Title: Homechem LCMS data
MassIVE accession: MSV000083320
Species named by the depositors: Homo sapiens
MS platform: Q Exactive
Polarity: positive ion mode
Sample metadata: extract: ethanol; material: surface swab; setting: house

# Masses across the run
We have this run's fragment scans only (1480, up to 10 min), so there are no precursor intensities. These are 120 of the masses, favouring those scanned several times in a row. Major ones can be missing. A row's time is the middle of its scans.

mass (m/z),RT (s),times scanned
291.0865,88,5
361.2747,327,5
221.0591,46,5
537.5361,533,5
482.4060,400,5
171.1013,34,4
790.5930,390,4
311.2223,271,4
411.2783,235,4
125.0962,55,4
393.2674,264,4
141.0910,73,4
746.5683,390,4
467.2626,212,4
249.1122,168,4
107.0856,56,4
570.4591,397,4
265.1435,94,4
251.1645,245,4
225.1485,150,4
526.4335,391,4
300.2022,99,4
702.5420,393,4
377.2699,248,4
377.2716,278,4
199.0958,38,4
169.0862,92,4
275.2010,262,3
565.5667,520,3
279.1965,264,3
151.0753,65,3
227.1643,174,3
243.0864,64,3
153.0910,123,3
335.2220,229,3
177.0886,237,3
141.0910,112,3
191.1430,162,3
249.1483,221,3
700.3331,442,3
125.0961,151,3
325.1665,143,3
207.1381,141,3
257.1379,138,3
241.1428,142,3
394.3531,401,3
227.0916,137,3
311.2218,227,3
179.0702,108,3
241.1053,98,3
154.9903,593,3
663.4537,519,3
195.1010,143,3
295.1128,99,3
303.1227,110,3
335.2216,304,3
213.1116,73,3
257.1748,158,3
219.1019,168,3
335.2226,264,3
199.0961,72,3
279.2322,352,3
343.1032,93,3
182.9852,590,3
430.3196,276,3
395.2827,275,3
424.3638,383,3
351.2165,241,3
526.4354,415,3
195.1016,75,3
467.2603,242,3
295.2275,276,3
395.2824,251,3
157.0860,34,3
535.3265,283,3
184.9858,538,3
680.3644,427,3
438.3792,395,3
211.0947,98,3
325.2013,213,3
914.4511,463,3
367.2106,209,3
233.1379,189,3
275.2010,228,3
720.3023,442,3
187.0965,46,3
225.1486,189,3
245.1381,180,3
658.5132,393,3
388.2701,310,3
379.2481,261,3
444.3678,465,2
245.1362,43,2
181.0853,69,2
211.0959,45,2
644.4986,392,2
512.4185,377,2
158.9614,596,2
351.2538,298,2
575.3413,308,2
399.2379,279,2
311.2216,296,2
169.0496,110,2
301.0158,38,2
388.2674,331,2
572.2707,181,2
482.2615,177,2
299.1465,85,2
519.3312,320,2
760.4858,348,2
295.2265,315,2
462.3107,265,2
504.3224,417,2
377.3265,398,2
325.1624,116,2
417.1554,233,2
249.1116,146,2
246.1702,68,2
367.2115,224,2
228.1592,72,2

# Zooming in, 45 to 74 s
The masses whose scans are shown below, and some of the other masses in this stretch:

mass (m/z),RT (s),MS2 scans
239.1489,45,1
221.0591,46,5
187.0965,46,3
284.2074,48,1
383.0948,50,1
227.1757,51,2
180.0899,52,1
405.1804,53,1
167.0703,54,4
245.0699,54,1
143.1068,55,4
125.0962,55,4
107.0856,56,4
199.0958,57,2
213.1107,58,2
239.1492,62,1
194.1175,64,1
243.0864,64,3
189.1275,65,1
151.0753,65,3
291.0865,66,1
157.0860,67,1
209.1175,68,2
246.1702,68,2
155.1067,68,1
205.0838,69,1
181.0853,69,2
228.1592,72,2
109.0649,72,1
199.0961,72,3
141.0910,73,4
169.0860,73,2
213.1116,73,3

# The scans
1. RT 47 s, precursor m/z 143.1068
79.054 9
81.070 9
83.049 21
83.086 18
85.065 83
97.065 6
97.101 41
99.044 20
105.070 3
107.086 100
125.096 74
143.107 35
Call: Likely formula C8H14O2 ([M+H]+, ion C8H15O2+).
Peak formulas, by exact mass:
  143.107: C8H15O2+ (precursor)
  107.086: C8H11+ loss of 2 H2O
  99.044: C5H7O2+ loss of C3H8
  97.101: C7H13+ loss of CH2O2
  97.065: C6H9O+ loss of C2H6O
  85.065: C5H9O+ loss of C3H6O
  83.086: C6H11+ loss of C2H4O2
  83.049: C5H7O+ loss of C3H8O
  81.070: C6H9+ loss of C2H6O2
  79.054: C6H7+

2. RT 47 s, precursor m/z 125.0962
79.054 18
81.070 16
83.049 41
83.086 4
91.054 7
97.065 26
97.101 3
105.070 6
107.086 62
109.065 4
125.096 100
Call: The ion is C8H13O+. Likely class: Organooxygen compounds.
Peak formulas, by exact mass:
  109.065: C7H9O+ loss of CH4
  107.086: C8H11+ loss of H2O
  97.101: C7H13+ loss of CO
  97.065: C6H9O+ loss of C2H4
  91.054: C7H7+
  83.086: C6H11+ loss of C2H2O
  83.049: C5H7O+ loss of C3H6
  81.070: C6H9+ loss of C2H4O
  79.054: C6H7+ loss of C2H6O

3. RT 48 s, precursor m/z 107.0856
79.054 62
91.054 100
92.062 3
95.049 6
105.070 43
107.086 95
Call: The ion is C8H11+.
Possible structures for C8H12O [M+H-H2O]+ (probability):
  2,5-dimethylcyclohexa-2,4-dien-1-ol, CC1=CC=C(C)C(O)C1 0.07
  1,5-dimethylcyclohexa-2,4-dien-1-ol, CC1=CC=CC(C)(O)C1 0.06
  1,4-dimethylcyclohexa-2,4-dien-1-ol, CC1=CCC(C)(O)C=C1 0.05
  other 0.82
Peak formulas, by exact mass:
  107.086: C8H11+ (precursor)
  91.054: C7H7+ loss of CH4
  79.054: C6H7+ loss of C2H4

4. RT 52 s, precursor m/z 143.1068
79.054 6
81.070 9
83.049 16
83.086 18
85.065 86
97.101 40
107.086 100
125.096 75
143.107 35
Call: Likely formula C8H14O2 ([M+H]+, ion C8H15O2+).
Peak formulas, by exact mass:
  143.107: C8H15O2+ (precursor)
  107.086: C8H11+ loss of 2 H2O
  97.101: C7H13+ loss of CH2O2
  85.065: C5H9O+ loss of C3H6O
  83.086: C6H11+ loss of C2H4O2
  83.049: C5H7O+ loss of C3H8O
  81.070: C6H9+ loss of C2H6O2
  79.054: C6H7+

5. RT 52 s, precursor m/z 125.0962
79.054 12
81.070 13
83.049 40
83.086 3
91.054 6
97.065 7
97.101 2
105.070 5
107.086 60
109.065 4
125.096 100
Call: The ion is C8H13O+. Likely class: Organooxygen compounds.
Peak formulas, by exact mass:
  109.065: C7H9O+ loss of CH4
  107.086: C8H11+ loss of H2O
  97.101: C7H13+ loss of CO
  97.065: C6H9O+ loss of C2H4
  91.054: C7H7+
  83.086: C6H11+ loss of C2H2O
  83.049: C5H7O+ loss of C3H6
  81.070: C6H9+ loss of C2H4O
  79.054: C6H7+ loss of C2H6O

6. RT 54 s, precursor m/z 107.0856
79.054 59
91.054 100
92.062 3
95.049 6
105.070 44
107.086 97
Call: The ion is C8H11+.
Possible structures for C8H12O [M+H-H2O]+ (probability):
  2,5-dimethylcyclohexa-2,4-dien-1-ol, CC1=CC=C(C)C(O)C1 0.07
  1,5-dimethylcyclohexa-2,4-dien-1-ol, CC1=CC=CC(C)(O)C1 0.06
  1,4-dimethylcyclohexa-2,4-dien-1-ol, CC1=CCC(C)(O)C=C1 0.05
  other 0.82
Peak formulas, by exact mass:
  107.086: C8H11+ (precursor)
  91.054: C7H7+ loss of CH4
  79.054: C6H7+ loss of C2H4

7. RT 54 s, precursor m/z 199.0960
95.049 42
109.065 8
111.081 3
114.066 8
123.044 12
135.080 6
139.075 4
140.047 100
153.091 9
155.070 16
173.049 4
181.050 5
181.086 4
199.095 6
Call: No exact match. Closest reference: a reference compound, COc1cc(O)c(C(C)=O)cc1OC ([M+H]+ 197.0808), shifted by +2.0157 (+H2). Formula C10H14O4, [M+H]+. The scaffold is a hypothesis.
Peak formulas, by exact mass:
  199.095: C10H15O4+ (precursor)
  181.086: C10H13O3+ loss of H2O
  155.070: C8H11O3+ loss of C2H4O
  153.091: C9H13O2+ loss of CH2O2
  140.047: C7H8O3+•
  123.044: C7H7O2+ loss of C3H8O2
  95.049: C6H7O+

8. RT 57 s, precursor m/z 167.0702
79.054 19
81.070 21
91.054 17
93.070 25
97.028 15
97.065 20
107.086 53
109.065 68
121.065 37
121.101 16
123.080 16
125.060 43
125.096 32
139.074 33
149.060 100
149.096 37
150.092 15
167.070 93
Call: The ion is C9H11O3+.
Peak formulas, by exact mass:
  167.070: C9H11O3+ (precursor)
  149.060: C9H9O2+ loss of H2O
  125.060: C7H9O2+ loss of C2H2O
  123.080: C8H11O+ loss of CO2
  121.065: C8H9O+ loss of CH2O2
  109.065: C7H9O+ loss of C2H2O2
  97.065: C6H9O+ loss of C3H2O2
  97.028: C5H5O2+ loss of C4H6O
  93.070: C7H9+ loss of C2H2O3
  91.054: C7H7+ loss of C2H4O3
  81.070: C6H9+ loss of C3H2O3
  79.054: C6H7+ loss of C3H4O3

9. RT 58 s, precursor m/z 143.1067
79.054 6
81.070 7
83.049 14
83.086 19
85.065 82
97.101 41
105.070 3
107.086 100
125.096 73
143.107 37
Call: Likely formula C8H14O2 ([M+H]+, ion C8H15O2+).
Peak formulas, by exact mass:
  143.107: C8H15O2+ (precursor)
  107.086: C8H11+ loss of 2 H2O
  97.101: C7H13+ loss of CH2O2
  85.065: C5H9O+ loss of C3H6O
  83.086: C6H11+ loss of C2H4O2
  83.049: C5H7O+ loss of C3H8O
  81.070: C6H9+ loss of C2H6O2
  79.054: C6H7+

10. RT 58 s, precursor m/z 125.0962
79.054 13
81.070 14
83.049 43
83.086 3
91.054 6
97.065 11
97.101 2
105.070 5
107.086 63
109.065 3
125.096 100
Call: The ion is C8H13O+. Likely class: Organooxygen compounds.
Peak formulas, by exact mass:
  109.065: C7H9O+ loss of CH4
  107.086: C8H11+ loss of H2O
  97.065: C6H9O+ loss of C2H4
  91.054: C7H7+
  83.086: C6H11+ loss of C2H2O
  83.049: C5H7O+ loss of C3H6
  81.070: C6H9+ loss of C2H4O
  79.054: C6H7+ loss of C2H6O

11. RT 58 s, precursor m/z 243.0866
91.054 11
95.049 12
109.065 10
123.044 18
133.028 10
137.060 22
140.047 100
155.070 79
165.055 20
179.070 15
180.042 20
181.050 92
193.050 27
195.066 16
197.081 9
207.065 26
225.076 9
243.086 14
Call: Likely formula C11H14O6 ([M+H]+, ion C11H15O6+). Likely class: Organooxygen compounds.
Possible structures for C11H14O6 [M+H]+ (probability):
  2,3-dihydroxy-1-(4-hydroxy-3,5-dimethoxyphenyl)propan-1-one, COc1cc(C(=O)C(O)CO)cc(OC)c1O 0.48
  methyl 2-hydroxy-2-(4-hydroxy-3,5-dimethoxyphenyl)acetate, COC(=O)C(O)c1cc(OC)c(O)c(OC)c1 0.04
  other 0.48
Peak formulas, by exact mass:
  243.086: C11H15O6+ (precursor)
  225.076: C11H13O5+ loss of H2O
  207.065: C11H11O4+ loss of 2 H2O
  197.081: C10H13O4+ loss of CH2O2
  195.066: C10H11O4+ loss of CH4O2
  193.050: C10H9O4+
  181.050: C9H9O4+ loss of C2H6O2
  180.042: C9H8O4+•
  179.070: C10H11O3+ loss of CH2O2 + H2O
  165.055: C9H9O3+ loss of C2H6O3
  155.070: C8H11O3+ loss of C3H4O3
  140.047: C7H8O3+•
  137.060: C8H9O2+
  133.028: C8H5O2+
  123.044: C7H7O2+
  109.065: C7H9O+
  95.049: C6H7O+
  91.054: C7H7+

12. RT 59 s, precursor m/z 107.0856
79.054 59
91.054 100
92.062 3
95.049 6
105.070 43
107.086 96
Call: The ion is C8H11+.
Peak formulas, by exact mass:
  107.086: C8H11+ (precursor)
  91.054: C7H7+ loss of CH4
  79.054: C6H7+ loss of C2H4

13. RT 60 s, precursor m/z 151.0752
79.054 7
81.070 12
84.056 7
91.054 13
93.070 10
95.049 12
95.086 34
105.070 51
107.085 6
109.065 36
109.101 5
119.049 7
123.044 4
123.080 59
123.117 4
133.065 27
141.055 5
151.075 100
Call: The ion is C9H11O2+.
Peak formulas, by exact mass:
  151.075: C9H11O2+ (precursor)
  133.065: C9H9O+ loss of H2O
  123.080: C8H11O+ loss of CO
  123.044: C7H7O2+ loss of C2H4
  119.049: C8H7O+ loss of CH4O
  109.065: C7H9O+ loss of C2H2O
  107.085: C8H11+ loss of CO2
  105.070: C8H9+ loss of CH2O2
  95.086: C7H11+ loss of C2O2
  95.049: C6H7O+ loss of C3H4O
  93.070: C7H9+ loss of C2H2O2
  91.054: C7H7+ loss of C2H4O2
  81.070: C6H9+ loss of C3H2O2
  79.054: C6H7+ loss of C3H4O2

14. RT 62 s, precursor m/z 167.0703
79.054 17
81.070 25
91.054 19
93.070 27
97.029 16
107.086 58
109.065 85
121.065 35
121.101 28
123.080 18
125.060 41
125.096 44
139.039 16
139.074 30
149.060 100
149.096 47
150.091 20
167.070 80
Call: The ion is C9H11O3+.
Peak formulas, by exact mass:
  167.070: C9H11O3+ (precursor)
  149.060: C9H9O2+ loss of H2O
  139.039: C7H7O3+ loss of C2H4
  125.060: C7H9O2+ loss of C2H2O
  123.080: C8H11O+ loss of CO2
  121.065: C8H9O+ loss of CH2O2
  109.065: C7H9O+ loss of C2H2O2
  97.029: C5H5O2+ loss of C4H6O
  93.070: C7H9+ loss of C2H2O3
  91.054: C7H7+ loss of C2H4O3
  81.070: C6H9+ loss of C3H2O3
  79.054: C6H7+ loss of C3H4O3

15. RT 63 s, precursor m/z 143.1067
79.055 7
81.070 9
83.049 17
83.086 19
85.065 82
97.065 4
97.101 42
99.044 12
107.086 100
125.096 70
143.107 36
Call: Likely formula C8H14O2 ([M+H]+, ion C8H15O2+).
Peak formulas, by exact mass:
  143.107: C8H15O2+ (precursor)
  107.086: C8H11+ loss of 2 H2O
  99.044: C5H7O2+ loss of C3H8
  97.101: C7H13+ loss of CH2O2
  97.065: C6H9O+ loss of C2H6O
  85.065: C5H9O+ loss of C3H6O
  83.086: C6H11+ loss of C2H4O2
  83.049: C5H7O+ loss of C3H8O
  81.070: C6H9+ loss of C2H6O2
  79.055: C6H7+

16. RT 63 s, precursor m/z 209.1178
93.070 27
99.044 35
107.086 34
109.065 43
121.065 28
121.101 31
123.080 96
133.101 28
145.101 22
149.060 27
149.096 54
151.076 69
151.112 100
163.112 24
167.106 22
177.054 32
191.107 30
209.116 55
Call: The ion is C12H17O3+.
Peak formulas, by exact mass:
  209.116: C12H17O3+ (precursor)
  191.107: C12H15O2+ loss of H2O
  167.106: C10H15O2+ loss of C2H2O
  163.112: C11H15O+ loss of CH2O2
  151.112: C10H15O+ loss of C2H2O2
  151.076: C9H11O2+ loss of C3H6O
  149.096: C10H13O+ loss of C2H4O2
  149.060: C9H9O2+ loss of C3H8O
  145.101: C11H13+ loss of CH2O2 + H2O
  133.101: C10H13+ loss of C2H4O3
  123.080: C8H11O+ loss of C4H6O2
  121.065: C8H9O+ loss of C4H8O2
  109.065: C7H9O+
  107.086: C8H11+
  99.044: C5H7O2+
  93.070: C7H9+

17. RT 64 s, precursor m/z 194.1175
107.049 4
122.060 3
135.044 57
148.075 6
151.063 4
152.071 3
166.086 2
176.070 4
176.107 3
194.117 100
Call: The ion is C11H16NO2+.
Peak formulas, by exact mass:
  194.117: C11H16NO2+ (precursor)
  176.107: C11H14NO+ loss of H2O
  152.071: C8H10NO2+ loss of C3H6
  148.075: C9H10NO+ loss of C2H6O
  135.044: C8H7O2+ loss of C3H9N
  122.060: C7H8NO+ loss of C4H8O
  107.049: C7H7O+ loss of C4H9NO

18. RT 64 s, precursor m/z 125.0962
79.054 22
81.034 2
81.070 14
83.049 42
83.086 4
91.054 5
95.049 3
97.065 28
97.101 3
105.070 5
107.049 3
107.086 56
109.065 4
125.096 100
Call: The ion is C8H13O+. Likely class: Organooxygen compounds.
Peak formulas, by exact mass:
  109.065: C7H9O+ loss of CH4
  107.086: C8H11+ loss of H2O
  97.101: C7H13+ loss of CO
  97.065: C6H9O+ loss of C2H4
  95.049: C6H7O+ loss of C2H6
  91.054: C7H7+
  83.086: C6H11+ loss of C2H2O
  83.049: C5H7O+ loss of C3H6
  81.070: C6H9+ loss of C2H4O
  79.054: C6H7+ loss of C2H6O

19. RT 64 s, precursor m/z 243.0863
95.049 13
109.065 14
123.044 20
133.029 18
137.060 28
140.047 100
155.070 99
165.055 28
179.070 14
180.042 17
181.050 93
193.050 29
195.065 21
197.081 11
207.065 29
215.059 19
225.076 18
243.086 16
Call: Likely formula C11H14O6 ([M+H]+, ion C11H15O6+). Likely class: Organooxygen compounds.
Possible structures for C11H14O6 [M+H]+ (probability):
  2,3-dihydroxy-1-(4-hydroxy-3,5-dimethoxyphenyl)propan-1-one, COc1cc(C(=O)C(O)CO)cc(OC)c1O 0.48
  methyl 2-hydroxy-2-(4-hydroxy-3,5-dimethoxyphenyl)acetate, COC(=O)C(O)c1cc(OC)c(O)c(OC)c1 0.04
  other 0.48
Peak formulas, by exact mass:
  243.086: C11H15O6+ (precursor)
  225.076: C11H13O5+ loss of H2O
  207.065: C11H11O4+ loss of 2 H2O
  197.081: C10H13O4+ loss of CH2O2
  195.065: C10H11O4+ loss of CH4O2
  193.050: C10H9O4+
  181.050: C9H9O4+ loss of C2H6O2
  180.042: C9H8O4+•
  179.070: C10H11O3+ loss of CH2O2 + H2O
  165.055: C9H9O3+ loss of C2H6O3
  155.070: C8H11O3+ loss of C3H4O3
  140.047: C7H8O3+•
  137.060: C8H9O2+
  133.029: C8H5O2+
  123.044: C7H7O2+
  109.065: C7H9O+
  95.049: C6H7O+

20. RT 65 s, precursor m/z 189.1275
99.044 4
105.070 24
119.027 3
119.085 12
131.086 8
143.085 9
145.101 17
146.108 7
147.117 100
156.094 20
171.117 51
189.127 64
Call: The ion is C13H17O+.
Peak formulas, by exact mass:
  189.127: C13H17O+ (precursor)
  171.117: C13H15+ loss of H2O
  156.094: C12H12+•
  147.117: C11H15+ loss of C2H2O
  145.101: C11H13+ loss of C2H4O
  143.085: C11H11+ loss of C2H6O
  131.086: C10H11+ loss of C3H6O
  119.085: C9H11+ loss of C4H6O
  105.070: C8H9+ loss of C5H8O

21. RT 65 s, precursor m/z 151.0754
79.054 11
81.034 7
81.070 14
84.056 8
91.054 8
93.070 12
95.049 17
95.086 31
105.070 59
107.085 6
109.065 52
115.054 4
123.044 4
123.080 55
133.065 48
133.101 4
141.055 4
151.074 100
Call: The ion is C9H11O2+.
Peak formulas, by exact mass:
  151.074: C9H11O2+ (precursor)
  133.065: C9H9O+ loss of H2O
  123.080: C8H11O+ loss of CO
  123.044: C7H7O2+ loss of C2H4
  115.054: C9H7+ loss of 2 H2O
  109.065: C7H9O+ loss of C2H2O
  107.085: C8H11+ loss of CO2
  105.070: C8H9+ loss of CH2O2
  95.086: C7H11+ loss of C2O2
  95.049: C6H7O+ loss of C3H4O
  93.070: C7H9+ loss of C2H2O2
  91.054: C7H7+ loss of C2H4O2
  81.070: C6H9+ loss of C3H2O2
  81.034: C5H5O+ loss of C4H6O
  79.054: C6H7+ loss of C3H4O2

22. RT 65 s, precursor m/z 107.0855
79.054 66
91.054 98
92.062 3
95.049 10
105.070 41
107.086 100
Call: The ion is C8H11+. May be an in-source fragment.
Peak formulas, by exact mass:
  107.086: C8H11+ (precursor)
  91.054: C7H7+ loss of CH4
  79.054: C6H7+ loss of C2H4

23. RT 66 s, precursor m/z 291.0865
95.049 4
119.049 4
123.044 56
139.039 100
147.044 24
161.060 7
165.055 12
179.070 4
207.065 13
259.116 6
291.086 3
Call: Putatively epicatechin (C15H14O6, [M+H]+): c1cc(C2Oc3cc(O)cc(O)c3CC2O)cc(O)c1O The spectrum does not separate it from 3`,4,4`,5,7-Pentahydroxyflavan (Oc1cc(O)c2c(c1)OC(c1ccc(O)c(O)c1)CC2O). Compound class: Phenylpropanoids and polyketides > Flavonoids.
Peak formulas, by exact mass:
  291.086: C15H15O6+ (precursor)
  207.065: C11H11O4+ loss of C4H4O2
  179.070: C10H11O3+
  165.055: C9H9O3+
  161.060: C10H9O2+
  147.044: C9H7O2+
  139.039: C7H7O3+
  123.044: C7H7O2+
  119.049: C8H7O+
  95.049: C6H7O+

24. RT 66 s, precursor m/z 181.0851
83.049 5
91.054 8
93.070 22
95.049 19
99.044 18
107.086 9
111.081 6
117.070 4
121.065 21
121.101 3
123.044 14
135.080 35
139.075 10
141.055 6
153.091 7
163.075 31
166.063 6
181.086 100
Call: The ion is C10H13O3+.
Peak formulas, by exact mass:
  181.086: C10H13O3+ (precursor)
  166.063: C9H10O3+•
  163.075: C10H11O2+ loss of H2O
  153.091: C9H13O2+ loss of CO
  141.055: C7H9O3+ loss of C3H4
  139.075: C8H11O2+ loss of C2H2O
  135.080: C9H11O+ loss of CH2O2
  123.044: C7H7O2+ loss of C3H6O
  121.065: C8H9O+ loss of C2H4O2
  117.070: C9H9+ loss of CH2O2 + H2O
  111.081: C7H11O+ loss of C3H2O2
  107.086: C8H11+ loss of C2H2O3
  99.044: C5H7O2+ loss of C5H6O
  95.049: C6H7O+ loss of C4H6O2
  93.070: C7H9+ loss of C3H4O3
  91.054: C7H7+ loss of C3H6O3
  83.049: C5H7O+ loss of C5H6O2

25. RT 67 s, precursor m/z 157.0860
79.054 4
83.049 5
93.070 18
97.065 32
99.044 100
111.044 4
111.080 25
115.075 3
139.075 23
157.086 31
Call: The ion is C8H13O3+.
Peak formulas, by exact mass:
  157.086: C8H13O3+ (precursor)
  139.075: C8H11O2+ loss of H2O
  111.080: C7H11O+ loss of CH2O2
  111.044: C6H7O2+ loss of C2H6O
  99.044: C5H7O2+ loss of C3H6O
  97.065: C6H9O+ loss of C2H4O2
  93.070: C7H9+ loss of CH2O2 + H2O
  83.049: C5H7O+ loss of C3H6O2

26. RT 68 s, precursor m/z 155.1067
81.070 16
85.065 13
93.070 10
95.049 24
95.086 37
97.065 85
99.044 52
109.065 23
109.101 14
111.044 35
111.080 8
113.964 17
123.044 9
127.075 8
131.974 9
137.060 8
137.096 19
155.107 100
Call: Likely formula C9H14O2 ([M+H]+, ion C9H15O2+).
Peak formulas, by exact mass:
  155.107: C9H15O2+ (precursor)
  137.096: C9H13O+ loss of H2O
  127.075: C7H11O2+ loss of C2H4
  111.080: C7H11O+ loss of C2H4O
  111.044: C6H7O2+ loss of C3H8
  109.101: C8H13+ loss of CH2O2
  109.065: C7H9O+ loss of C2H6O
  99.044: C5H7O2+ loss of C4H8
  97.065: C6H9O+ loss of C3H6O
  95.086: C7H11+ loss of C2H4O2
  95.049: C6H7O+ loss of C3H8O
  93.070: C7H9+ loss of C2H6O2
  85.065: C5H9O+ loss of C4H6O
  81.070: C6H9+ loss of C3H6O2

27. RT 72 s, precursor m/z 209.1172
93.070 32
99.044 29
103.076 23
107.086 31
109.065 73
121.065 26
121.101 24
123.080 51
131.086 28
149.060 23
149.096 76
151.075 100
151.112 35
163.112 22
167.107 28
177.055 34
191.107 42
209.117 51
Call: The ion is C12H17O3+.
Peak formulas, by exact mass:
  209.117: C12H17O3+ (precursor)
  191.107: C12H15O2+ loss of H2O
  167.107: C10H15O2+ loss of C2H2O
  163.112: C11H15O+ loss of CH2O2
  151.112: C10H15O+ loss of C2H2O2
  151.075: C9H11O2+ loss of C3H6O
  149.096: C10H13O+ loss of C2H4O2
  149.060: C9H9O2+ loss of C3H8O
  131.086: C10H11+ loss of C2H6O3
  123.080: C8H11O+ loss of C4H6O2
  121.065: C8H9O+ loss of C4H8O2
  109.065: C7H9O+
  107.086: C8H11+
  103.076: C5H11O2+
  99.044: C5H7O2+
  93.070: C7H9+

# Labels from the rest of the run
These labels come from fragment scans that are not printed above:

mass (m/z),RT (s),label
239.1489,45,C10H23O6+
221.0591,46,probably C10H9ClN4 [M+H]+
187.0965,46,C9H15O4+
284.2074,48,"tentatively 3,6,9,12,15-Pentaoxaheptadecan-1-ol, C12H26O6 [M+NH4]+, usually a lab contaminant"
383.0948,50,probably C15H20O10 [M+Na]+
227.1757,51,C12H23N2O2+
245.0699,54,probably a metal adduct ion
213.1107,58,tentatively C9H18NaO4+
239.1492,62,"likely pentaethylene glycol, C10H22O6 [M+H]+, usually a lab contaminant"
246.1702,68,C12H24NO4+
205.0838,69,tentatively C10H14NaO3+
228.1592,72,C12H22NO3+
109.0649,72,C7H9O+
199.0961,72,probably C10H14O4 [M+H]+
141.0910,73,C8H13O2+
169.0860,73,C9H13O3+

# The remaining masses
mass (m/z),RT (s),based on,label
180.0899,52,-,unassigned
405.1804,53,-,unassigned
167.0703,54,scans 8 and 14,C9H11O3+
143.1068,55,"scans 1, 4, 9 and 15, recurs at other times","probably C8H14O2 [M+H]+ (perhaps background, or a peak's tail)"
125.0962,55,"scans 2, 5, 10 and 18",C8H13O+
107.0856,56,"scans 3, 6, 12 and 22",C8H11+
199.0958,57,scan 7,probably C10H14O4 [M+H]+
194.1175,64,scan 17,C11H16NO2+
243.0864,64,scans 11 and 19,probably C11H14O6 [M+H]+
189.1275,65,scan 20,C13H17O+
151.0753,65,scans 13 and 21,C9H11O2+
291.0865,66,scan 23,"putatively epicatechin or an isomer, C15H14O6 [M+H]+"
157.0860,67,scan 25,C8H13O3+
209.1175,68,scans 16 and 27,C12H17O3+
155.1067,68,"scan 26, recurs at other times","probably C9H14O2 [M+H]+ (perhaps background, or a peak's tail)"
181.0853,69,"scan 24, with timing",probably [M+H-H2O]+ of the molecule that gives 199.0961 (C10H14O4)
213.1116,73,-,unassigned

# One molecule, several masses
- At 72 s, 2 masses probably come from one molecule, C10H14O4: 199.0961 [M+H]+ and 181.0853 [M+H-H2O]+.